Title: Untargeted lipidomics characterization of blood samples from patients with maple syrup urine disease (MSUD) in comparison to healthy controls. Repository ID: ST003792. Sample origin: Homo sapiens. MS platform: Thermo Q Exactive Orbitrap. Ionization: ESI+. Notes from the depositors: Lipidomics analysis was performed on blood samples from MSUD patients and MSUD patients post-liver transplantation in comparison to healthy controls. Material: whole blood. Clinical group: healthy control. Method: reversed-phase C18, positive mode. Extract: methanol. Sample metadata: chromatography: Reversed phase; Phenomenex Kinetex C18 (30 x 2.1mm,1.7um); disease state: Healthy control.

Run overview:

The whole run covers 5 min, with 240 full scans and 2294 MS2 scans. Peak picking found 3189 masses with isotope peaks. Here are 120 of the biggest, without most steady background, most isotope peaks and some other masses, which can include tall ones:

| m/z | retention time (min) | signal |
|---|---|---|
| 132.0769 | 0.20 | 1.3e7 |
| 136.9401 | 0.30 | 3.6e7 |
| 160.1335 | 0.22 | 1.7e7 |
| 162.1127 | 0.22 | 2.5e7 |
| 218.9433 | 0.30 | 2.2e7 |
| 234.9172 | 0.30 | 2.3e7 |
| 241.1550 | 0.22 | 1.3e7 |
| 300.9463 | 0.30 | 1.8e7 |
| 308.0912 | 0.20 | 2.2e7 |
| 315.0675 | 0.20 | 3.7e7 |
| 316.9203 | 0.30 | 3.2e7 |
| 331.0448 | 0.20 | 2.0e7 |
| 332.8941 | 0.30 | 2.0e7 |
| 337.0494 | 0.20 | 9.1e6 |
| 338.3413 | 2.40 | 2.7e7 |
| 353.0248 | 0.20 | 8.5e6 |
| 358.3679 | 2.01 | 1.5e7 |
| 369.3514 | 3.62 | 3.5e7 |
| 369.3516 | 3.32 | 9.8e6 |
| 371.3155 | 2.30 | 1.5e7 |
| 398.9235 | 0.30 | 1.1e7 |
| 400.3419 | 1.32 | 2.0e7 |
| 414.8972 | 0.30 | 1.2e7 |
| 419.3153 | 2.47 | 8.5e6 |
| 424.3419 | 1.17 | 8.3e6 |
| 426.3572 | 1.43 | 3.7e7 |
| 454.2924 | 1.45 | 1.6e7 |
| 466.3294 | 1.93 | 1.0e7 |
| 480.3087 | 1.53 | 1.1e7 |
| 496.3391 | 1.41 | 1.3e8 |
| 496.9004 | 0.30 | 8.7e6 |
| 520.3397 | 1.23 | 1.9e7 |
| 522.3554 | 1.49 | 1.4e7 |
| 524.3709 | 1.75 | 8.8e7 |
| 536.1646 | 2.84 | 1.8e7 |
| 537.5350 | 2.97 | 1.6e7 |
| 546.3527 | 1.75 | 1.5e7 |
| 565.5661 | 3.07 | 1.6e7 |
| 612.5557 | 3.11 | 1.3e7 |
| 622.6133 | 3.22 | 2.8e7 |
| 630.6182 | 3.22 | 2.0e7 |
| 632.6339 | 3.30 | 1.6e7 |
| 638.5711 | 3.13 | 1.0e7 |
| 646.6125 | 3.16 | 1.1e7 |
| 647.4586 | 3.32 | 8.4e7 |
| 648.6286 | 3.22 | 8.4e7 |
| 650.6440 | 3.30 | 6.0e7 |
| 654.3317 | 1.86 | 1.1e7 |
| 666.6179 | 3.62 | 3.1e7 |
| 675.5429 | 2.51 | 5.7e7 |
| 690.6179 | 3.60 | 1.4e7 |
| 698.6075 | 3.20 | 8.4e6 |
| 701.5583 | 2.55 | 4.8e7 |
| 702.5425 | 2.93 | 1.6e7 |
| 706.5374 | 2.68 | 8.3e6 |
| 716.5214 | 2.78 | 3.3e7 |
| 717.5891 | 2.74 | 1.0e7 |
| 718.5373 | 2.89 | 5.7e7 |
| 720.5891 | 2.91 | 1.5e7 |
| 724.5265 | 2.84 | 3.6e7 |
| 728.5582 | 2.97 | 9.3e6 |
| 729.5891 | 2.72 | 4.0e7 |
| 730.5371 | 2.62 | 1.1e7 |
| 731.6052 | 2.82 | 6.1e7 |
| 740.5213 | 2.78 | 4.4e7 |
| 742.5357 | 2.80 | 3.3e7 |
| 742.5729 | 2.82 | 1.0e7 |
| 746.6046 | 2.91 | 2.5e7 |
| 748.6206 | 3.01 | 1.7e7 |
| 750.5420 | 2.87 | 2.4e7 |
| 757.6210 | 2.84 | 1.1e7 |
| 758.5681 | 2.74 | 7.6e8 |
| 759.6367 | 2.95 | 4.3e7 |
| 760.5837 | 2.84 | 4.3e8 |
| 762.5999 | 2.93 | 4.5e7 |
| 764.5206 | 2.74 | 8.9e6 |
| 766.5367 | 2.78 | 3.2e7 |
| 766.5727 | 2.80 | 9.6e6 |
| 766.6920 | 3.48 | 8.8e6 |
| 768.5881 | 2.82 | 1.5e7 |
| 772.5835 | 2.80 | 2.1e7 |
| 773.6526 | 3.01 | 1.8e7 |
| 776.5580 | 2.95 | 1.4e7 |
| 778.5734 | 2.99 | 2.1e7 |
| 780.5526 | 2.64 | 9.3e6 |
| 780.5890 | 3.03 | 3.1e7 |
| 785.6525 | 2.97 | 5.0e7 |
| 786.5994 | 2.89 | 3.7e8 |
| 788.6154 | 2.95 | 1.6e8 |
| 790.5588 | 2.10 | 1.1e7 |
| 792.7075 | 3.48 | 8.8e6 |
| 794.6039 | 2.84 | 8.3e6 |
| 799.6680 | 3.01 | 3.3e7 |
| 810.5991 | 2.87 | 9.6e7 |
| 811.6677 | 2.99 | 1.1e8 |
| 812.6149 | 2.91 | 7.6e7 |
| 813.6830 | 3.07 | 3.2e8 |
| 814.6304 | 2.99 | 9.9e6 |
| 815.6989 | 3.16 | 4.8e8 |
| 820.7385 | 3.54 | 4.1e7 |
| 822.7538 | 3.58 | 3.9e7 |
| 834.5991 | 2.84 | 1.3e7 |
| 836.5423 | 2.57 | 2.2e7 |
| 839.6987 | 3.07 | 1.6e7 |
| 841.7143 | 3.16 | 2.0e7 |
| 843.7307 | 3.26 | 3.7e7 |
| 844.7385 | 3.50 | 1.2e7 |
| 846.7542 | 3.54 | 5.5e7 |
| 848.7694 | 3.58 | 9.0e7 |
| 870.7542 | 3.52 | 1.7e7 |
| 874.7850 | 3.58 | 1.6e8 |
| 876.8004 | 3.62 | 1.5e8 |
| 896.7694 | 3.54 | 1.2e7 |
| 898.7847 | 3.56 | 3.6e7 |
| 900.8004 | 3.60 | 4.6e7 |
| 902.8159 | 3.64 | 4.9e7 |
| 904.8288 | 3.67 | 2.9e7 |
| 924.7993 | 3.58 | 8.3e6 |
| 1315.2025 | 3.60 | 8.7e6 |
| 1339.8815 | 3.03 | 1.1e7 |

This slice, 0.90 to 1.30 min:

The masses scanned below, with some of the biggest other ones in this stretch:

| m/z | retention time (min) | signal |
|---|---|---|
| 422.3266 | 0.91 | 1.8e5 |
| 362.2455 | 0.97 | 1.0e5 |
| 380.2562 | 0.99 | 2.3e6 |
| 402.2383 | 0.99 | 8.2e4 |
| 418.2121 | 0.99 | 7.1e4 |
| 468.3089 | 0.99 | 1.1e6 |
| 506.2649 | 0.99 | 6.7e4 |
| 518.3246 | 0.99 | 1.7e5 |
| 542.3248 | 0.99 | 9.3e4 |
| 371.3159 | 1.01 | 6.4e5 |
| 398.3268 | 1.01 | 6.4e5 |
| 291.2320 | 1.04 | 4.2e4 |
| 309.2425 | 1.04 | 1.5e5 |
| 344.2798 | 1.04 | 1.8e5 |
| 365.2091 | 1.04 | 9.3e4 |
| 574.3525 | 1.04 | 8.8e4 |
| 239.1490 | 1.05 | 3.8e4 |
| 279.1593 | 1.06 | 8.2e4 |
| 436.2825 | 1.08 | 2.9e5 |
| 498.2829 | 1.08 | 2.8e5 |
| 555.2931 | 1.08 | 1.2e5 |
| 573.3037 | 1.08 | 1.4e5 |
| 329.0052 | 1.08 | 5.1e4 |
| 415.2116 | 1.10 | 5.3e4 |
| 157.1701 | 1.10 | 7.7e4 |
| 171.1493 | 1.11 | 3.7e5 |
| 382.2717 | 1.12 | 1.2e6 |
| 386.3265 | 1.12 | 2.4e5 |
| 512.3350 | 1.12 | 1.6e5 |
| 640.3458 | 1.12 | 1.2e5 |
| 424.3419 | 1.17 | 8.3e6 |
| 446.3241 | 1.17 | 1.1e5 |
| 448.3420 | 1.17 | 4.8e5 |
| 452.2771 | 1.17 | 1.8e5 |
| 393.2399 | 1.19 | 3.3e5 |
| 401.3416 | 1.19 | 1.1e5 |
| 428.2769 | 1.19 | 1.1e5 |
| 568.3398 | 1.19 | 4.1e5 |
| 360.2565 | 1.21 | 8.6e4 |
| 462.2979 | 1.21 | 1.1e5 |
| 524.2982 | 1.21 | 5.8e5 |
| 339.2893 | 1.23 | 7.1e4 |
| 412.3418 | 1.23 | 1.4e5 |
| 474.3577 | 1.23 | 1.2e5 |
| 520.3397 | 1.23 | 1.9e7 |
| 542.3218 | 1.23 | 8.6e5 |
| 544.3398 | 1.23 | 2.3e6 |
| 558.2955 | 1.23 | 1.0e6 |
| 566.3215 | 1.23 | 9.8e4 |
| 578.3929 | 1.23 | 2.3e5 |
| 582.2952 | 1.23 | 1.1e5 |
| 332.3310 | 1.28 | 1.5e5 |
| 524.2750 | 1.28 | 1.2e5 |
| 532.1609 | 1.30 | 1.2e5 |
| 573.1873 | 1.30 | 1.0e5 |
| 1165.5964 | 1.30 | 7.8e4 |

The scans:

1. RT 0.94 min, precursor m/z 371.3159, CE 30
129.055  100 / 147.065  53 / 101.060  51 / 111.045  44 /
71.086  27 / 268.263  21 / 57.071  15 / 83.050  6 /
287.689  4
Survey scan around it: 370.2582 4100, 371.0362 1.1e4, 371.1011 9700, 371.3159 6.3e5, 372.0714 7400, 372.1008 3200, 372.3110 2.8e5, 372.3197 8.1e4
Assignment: Putatively Di(2-ethylhexyl) adipate (C22H42O4, [M+H]+): C(CC)CC(CC)COC(=O)CCCCC(=O)OCC(CC)CCCC.
Assigned peaks:
  57.071: C4H9+
  71.086: C5H11+
  83.050: C5H7O+
  101.060: C5H9O2+
  111.045: C6H7O2+
  129.055: C6H9O3+
  147.065: C6H11O4+

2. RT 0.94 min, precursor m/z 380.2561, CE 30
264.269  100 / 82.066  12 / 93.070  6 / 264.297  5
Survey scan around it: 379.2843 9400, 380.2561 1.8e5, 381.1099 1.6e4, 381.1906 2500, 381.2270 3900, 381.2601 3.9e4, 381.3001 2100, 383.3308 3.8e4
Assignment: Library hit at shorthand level: SPBP 18:1;O2 | C18H38NO5P | [M+H]+.
Assigned peaks:
  82.066: C5H8N+
  93.070: C7H9+

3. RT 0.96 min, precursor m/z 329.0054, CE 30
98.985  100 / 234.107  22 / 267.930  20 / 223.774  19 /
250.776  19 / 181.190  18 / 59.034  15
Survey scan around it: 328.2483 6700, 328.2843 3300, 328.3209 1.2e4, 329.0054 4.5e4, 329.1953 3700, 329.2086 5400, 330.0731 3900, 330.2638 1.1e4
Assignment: Likely inorganic or metal-containing ion.

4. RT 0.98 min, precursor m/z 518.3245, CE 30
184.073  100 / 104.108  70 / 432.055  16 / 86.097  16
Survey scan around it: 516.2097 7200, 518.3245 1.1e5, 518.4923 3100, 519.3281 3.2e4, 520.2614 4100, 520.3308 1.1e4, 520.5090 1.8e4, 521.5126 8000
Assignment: Ion C26H49NO7P+, likely [M+H]+ of C26H48NO7P; structure open.
Assigned peaks:
  86.097: C5H12N+
  104.108: C5H14NO+
  184.073: C5H15NO4P+

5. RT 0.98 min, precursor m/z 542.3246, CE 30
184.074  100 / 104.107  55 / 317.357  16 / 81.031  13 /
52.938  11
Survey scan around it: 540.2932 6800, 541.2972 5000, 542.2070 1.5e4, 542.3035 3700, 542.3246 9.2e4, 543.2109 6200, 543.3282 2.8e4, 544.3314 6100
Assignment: LPC 20:5, C28H48NO7P, [M+H]+; lysophosphatidylcholine by its class-specific fragments.
Assigned peaks:
  104.107: C5H14NO+
  184.074: C5H15NO4P+

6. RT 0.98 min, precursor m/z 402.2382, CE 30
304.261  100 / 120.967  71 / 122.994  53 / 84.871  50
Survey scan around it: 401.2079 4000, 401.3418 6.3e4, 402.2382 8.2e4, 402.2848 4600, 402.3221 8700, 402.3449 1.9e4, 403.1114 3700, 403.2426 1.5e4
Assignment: Elutes with scan 2, and together they fit one molecule, C18H38NO5P, as [M+H]+ there and [M+Na]+ here. That would make the ion C18H38NNaO5P+.

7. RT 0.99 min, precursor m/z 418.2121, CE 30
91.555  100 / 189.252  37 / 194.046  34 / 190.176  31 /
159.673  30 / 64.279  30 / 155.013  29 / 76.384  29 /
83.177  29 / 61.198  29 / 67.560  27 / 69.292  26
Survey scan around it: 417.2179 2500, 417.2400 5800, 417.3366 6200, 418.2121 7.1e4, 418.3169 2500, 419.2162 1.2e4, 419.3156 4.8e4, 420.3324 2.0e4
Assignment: Elutes with scan 2, and together they fit one molecule, C18H38NO5P, as [M+H]+ there and [M+K]+ here. So this ion is probably C18H38KNO5P+.

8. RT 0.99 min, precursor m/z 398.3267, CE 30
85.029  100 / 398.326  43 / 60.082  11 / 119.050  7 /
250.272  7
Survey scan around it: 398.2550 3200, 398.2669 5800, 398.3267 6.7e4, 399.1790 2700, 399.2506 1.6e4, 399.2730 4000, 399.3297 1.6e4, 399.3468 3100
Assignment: Composition C23H44NO4+; not identified further. Class: Fatty Acyls.
Assigned peaks:
  60.082: C3H10N+
  85.029: C4H5O2+
  119.050: C8H7O+
  398.326: C23H44NO4+ (precursor)

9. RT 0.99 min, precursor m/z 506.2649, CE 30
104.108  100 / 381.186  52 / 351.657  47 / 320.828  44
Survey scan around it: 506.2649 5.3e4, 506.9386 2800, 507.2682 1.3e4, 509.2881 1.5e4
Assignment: Tentative composition C22H46KNO7P+. Another ion of the same compound would help confirm this. Much of the strong signal is not assigned to this ion.

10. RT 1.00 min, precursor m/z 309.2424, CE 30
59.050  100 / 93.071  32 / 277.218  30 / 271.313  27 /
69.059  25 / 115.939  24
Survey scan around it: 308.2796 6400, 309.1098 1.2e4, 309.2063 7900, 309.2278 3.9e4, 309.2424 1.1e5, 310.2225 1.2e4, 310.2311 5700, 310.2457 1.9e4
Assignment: Tentative composition C19H33O3+. A better scan would help confirm this.
Assigned peaks:
  59.050: C3H7O+
  93.071: C7H9+
  277.218: C18H29O2+ (loss of CH4O)

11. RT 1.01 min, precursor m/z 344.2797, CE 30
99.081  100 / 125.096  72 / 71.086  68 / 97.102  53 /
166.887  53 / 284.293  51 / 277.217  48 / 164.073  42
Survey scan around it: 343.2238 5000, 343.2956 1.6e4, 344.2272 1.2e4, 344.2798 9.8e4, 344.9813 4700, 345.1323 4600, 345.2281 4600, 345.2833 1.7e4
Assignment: Tentative composition C19H38NO4+.
Assigned peaks:
  71.086: C5H11+
  97.102: C7H13+
  99.081: C6H11O+
  125.096: C8H13O+
  277.217: C18H29O2+

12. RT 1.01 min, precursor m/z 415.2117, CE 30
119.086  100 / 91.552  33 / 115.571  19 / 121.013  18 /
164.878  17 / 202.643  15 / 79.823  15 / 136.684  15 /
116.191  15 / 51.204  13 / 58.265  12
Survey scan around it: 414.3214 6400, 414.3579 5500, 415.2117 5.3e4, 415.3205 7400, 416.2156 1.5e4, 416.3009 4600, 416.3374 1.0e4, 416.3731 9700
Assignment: Tentative composition C24H31O6+. A better scan would help confirm this. Much of the strong signal is not assigned to this ion.

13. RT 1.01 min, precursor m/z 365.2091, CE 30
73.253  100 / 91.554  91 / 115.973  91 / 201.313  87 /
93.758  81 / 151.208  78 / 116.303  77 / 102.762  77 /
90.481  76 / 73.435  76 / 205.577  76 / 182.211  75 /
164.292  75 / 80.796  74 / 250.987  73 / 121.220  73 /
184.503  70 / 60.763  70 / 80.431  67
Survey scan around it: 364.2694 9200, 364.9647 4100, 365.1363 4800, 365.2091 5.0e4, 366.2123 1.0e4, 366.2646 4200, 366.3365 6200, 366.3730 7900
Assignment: Tentative composition C19H34KO4+. Another ion of the same compound would help confirm this. Much of the strong signal is not assigned to this ion.

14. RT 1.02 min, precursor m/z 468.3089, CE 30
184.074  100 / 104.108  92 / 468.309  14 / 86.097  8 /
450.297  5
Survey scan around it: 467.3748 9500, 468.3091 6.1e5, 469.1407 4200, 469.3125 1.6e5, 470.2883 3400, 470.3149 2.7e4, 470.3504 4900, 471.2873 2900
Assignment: Level 3: LPC 14:0 | C22H46NO7P | [M+H]+.
Assigned peaks:
  86.097: C5H12N+
  104.108: C5H14NO+
  184.074: C5H15NO4P+
  468.309: C22H47NO7P+ (precursor)

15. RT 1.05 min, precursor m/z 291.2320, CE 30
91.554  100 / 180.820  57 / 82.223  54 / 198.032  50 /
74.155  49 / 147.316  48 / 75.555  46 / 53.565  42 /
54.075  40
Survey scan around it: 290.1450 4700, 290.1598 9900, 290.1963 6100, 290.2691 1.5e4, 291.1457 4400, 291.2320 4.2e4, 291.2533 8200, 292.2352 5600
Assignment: Tentative composition C19H31O2+. Another ion of the same compound would help confirm this. Much of the strong signal is not assigned to this ion.

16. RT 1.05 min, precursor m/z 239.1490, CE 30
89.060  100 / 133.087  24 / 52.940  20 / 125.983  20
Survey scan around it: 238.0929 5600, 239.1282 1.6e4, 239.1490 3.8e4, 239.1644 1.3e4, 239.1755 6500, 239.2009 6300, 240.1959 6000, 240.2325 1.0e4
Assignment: Likely pentaethylene glycol, OCCOCCOCCOCCOCCO (C10H22O6, [M+H]+). The spectrum may be mixed.
Assigned peaks:
  89.060: C4H9O2+
  133.087: C6H13O3+
Possible structures for C10H22O6 [M+H]+ (probability):
  pentaethylene glycol, OCCOCCOCCOCCOCCO: 71%
  something else: 29%

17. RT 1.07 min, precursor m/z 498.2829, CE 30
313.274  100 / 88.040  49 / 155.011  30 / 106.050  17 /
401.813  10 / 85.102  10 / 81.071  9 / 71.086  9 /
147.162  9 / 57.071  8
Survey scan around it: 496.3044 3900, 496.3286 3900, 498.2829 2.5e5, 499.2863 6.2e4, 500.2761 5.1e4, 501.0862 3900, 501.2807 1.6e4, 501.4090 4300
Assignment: Composition C22H45NO9P+; not identified further.

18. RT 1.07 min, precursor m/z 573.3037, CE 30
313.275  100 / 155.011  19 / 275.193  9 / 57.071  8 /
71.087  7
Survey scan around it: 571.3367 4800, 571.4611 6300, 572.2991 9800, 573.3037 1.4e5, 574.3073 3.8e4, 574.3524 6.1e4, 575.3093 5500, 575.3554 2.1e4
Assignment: Probably LPI 16:0, C25H49O12P, as [M+H]+.
Assigned peaks:
  57.071: C4H9+
  71.087: C5H11+
  155.011: C3H8O5P+
  313.275: C19H37O3+

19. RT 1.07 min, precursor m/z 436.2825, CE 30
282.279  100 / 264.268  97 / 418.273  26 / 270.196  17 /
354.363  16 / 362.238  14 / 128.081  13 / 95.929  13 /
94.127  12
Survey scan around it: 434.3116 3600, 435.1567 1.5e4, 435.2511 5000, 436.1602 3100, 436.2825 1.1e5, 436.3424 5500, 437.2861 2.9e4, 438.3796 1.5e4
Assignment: Composition C21H43NO6P+; not identified further. A better scan would help confirm this.

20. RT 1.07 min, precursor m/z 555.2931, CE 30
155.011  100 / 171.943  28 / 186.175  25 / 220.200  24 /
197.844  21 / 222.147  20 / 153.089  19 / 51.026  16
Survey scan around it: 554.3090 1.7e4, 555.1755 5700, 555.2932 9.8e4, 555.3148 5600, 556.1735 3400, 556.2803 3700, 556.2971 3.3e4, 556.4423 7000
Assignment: Composition C25H48O11P+; not identified further. Another ion of the same compound would help confirm this.

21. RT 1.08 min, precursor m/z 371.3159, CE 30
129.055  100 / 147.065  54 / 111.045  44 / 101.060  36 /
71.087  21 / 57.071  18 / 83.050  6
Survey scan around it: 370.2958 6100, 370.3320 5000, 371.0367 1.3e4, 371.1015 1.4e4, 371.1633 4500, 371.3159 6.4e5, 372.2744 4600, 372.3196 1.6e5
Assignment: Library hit: Di(2-ethylhexyl) adipate; C22H42O4; [M+H]+; CCCCC(CC)COC(=O)CCCCC(=O)OCC(CC)CCCC.
Assigned peaks:
  57.071: C4H9+
  71.087: C5H11+
  83.050: C5H7O+
  101.060: C5H9O2+
  111.045: C6H7O2+
  129.055: C6H9O3+
  147.065: C6H11O4+

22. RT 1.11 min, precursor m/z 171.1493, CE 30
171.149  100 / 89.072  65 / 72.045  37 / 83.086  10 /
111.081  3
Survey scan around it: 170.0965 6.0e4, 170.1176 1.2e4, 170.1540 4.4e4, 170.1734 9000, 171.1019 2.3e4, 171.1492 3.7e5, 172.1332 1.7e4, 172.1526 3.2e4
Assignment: Ion C9H19N2O+, likely [M+H]+ of C9H18N2O; structure open.
Assigned peaks:
  72.045: C3H6NO+ (loss of C6H13N)
  83.086: C6H11+ (loss of C3H8N2O)
  89.072: C3H9N2O+ (loss of C6H10)
  111.081: C7H11O+ (loss of C2H8N2)
  171.149: C9H19N2O+ (precursor)
Possible structures for C9H18N2O [M+H]+ (probability):
  3-Cyclohexyl-1,1-dimethylurea, CN(C)C(=O)NC1CCCCC1: 28%
  something else: 72%

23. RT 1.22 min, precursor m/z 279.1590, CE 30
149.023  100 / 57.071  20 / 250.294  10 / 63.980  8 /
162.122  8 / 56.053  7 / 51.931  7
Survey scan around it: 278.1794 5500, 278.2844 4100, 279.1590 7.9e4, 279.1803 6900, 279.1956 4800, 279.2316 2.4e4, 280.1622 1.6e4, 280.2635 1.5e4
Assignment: Tentatively Dibutyl phthalate, CCCCOC(=O)c1ccccc1C(=O)OCCCC or a related isomer (C16H22O4, [M+H]+).
Assigned peaks:
  57.071: C4H9+
  149.023: C8H5O3+
Possible structures for C16H22O4 [M+H]+ (probability):
  Dibutyl phthalate, CCCCOC(=O)c1ccccc1C(=O)OCCCC: 49%
  Diisobutyl phthalate, CC(C)COC(=O)c1ccccc1C(=O)OCC(C)C: 18%
  MEHP, CCCCC(CC)COC(=O)c1ccccc1C(=O)O: 5%
  2-Methyl butyl propyl phthalate, CCCOC(=O)c1ccccc1C(=O)OCC(C)CC: 3%
  something else: 25%

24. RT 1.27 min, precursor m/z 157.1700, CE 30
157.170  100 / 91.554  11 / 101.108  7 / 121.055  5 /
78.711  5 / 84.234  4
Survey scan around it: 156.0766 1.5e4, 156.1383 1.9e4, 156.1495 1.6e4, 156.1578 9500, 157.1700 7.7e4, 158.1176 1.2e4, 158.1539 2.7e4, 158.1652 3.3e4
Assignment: Tentative composition C9H21N2+. A better scan would help confirm this.

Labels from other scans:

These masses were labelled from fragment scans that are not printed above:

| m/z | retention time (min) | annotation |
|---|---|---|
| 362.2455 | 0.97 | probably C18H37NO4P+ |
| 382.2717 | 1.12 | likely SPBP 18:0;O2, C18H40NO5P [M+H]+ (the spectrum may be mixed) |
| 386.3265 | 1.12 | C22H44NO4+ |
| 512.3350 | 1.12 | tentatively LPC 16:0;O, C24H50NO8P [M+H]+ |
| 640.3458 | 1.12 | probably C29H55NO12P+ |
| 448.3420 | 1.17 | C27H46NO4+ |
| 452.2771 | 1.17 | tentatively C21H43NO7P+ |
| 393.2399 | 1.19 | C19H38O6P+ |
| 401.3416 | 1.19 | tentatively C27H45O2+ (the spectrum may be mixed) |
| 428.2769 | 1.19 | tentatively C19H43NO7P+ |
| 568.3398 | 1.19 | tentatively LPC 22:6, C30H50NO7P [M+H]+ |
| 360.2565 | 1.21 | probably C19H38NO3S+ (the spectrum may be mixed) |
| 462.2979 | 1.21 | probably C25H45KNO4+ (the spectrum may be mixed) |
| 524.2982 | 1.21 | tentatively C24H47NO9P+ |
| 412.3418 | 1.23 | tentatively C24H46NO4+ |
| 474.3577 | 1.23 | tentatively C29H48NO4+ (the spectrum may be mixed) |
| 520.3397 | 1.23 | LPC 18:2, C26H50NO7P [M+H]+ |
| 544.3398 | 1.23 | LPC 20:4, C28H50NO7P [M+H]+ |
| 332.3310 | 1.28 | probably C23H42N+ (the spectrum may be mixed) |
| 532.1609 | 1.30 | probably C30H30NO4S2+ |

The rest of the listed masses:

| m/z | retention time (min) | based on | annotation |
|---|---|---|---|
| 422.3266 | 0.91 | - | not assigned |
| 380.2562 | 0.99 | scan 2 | putatively SPBP 18:1;O2, C18H38NO5P [M+H]+ |
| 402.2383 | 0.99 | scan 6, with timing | probably [M+Na]+ of the molecule that gives 380.2562 (putatively SPBP 18:1;O2) |
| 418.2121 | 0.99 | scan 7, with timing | probably [M+K]+ of the molecule that gives 380.2562 (putatively SPBP 18:1;O2) |
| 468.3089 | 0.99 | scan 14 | LPC 14:0, C22H46NO7P [M+H]+ |
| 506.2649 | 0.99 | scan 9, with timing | probably [M+K]+ of the molecule that gives 468.3089 (LPC 14:0) |
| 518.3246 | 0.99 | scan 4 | probably C26H48NO7P [M+H]+ |
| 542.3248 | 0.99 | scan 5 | LPC 20:5, C28H48NO7P [M+H]+ |
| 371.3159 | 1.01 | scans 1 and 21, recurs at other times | putatively Di(2-ethylhexyl) adipate, C22H42O4 [M+H]+, usually a lab contaminant (perhaps background, or a peak's tail) |
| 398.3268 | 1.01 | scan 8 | C23H44NO4+ |
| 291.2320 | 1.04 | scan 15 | tentatively C19H31O2+ (the spectrum may be mixed) |
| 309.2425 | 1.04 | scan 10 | tentatively C19H33O3+ |
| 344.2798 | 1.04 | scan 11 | tentatively C19H38NO4+ |
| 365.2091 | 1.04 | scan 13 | tentatively C19H34KO4+ (the spectrum may be mixed) |
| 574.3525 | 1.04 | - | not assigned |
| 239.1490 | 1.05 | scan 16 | likely pentaethylene glycol, C10H22O6 [M+H]+ (the spectrum may be mixed), usually a lab contaminant |
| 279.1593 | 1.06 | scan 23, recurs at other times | tentatively Dibutyl phthalate or an isomer, C16H22O4 [M+H]+, usually a lab contaminant (perhaps background, or a peak's tail) |
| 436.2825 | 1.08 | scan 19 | probably C21H43NO6P+ |
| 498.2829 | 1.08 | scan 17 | probably C22H45NO9P+ |
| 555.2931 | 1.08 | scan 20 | probably C25H48O11P+ |
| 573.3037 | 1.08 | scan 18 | likely LPI 16:0, C25H49O12P [M+H]+ |
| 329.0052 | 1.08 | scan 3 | probably an inorganic or metal-containing ion |
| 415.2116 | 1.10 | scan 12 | tentatively C24H31O6+ (the spectrum may be mixed) |
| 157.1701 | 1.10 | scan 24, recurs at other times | tentatively C9H21N2+ (perhaps background, or a peak's tail) |
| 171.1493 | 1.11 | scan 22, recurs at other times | probably C9H18N2O [M+H]+ (perhaps background, or a peak's tail) |
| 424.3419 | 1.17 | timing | probably [M+H]+ of the molecule that gives 462.2979 (C25H45NO4) |
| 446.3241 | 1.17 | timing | probably [M+Na]+ of the molecule that gives 462.2979 (C25H45NO4) |
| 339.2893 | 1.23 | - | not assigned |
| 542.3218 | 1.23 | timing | probably [M+Na]+ of the molecule that gives 520.3397 (LPC 18:2) |
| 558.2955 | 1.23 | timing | probably [M+K]+ of the molecule that gives 520.3397 (LPC 18:2) |
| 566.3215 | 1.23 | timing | probably [M+Na]+ of the molecule that gives 544.3398 (LPC 20:4) |
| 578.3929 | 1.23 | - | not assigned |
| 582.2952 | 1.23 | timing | probably [M+K]+ of the molecule that gives 544.3398 (LPC 20:4) |
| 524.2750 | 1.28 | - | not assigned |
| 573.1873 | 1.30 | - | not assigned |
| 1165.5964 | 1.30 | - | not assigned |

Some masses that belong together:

- At 0.99 min, 3 masses probably come from one molecule, putatively SPBP 18:1;O2 (C18H38NO5P): 380.2562 [M+H]+, 402.2383 [M+Na]+ and 418.2121 [M+K]+.
- At 0.99 min, 2 masses probably come from one molecule, LPC 14:0 (C22H46NO7P): 468.3089 [M+H]+ and 506.2649 [M+K]+.
- At 1.21 min, 3 masses probably come from one molecule, C25H45NO4: 462.2979 [M+K]+, 424.3419 [M+H]+ and 446.3241 [M+Na]+.
- At 1.23 min, 3 masses probably come from one molecule, LPC 18:2 (C26H50NO7P): 520.3397 [M+H]+, 542.3218 [M+Na]+ and 558.2955 [M+K]+.
- At 1.23 min, 3 masses probably come from one molecule, LPC 20:4 (C28H50NO7P): 544.3398 [M+H]+, 566.3215 [M+Na]+ and 582.2952 [M+K]+.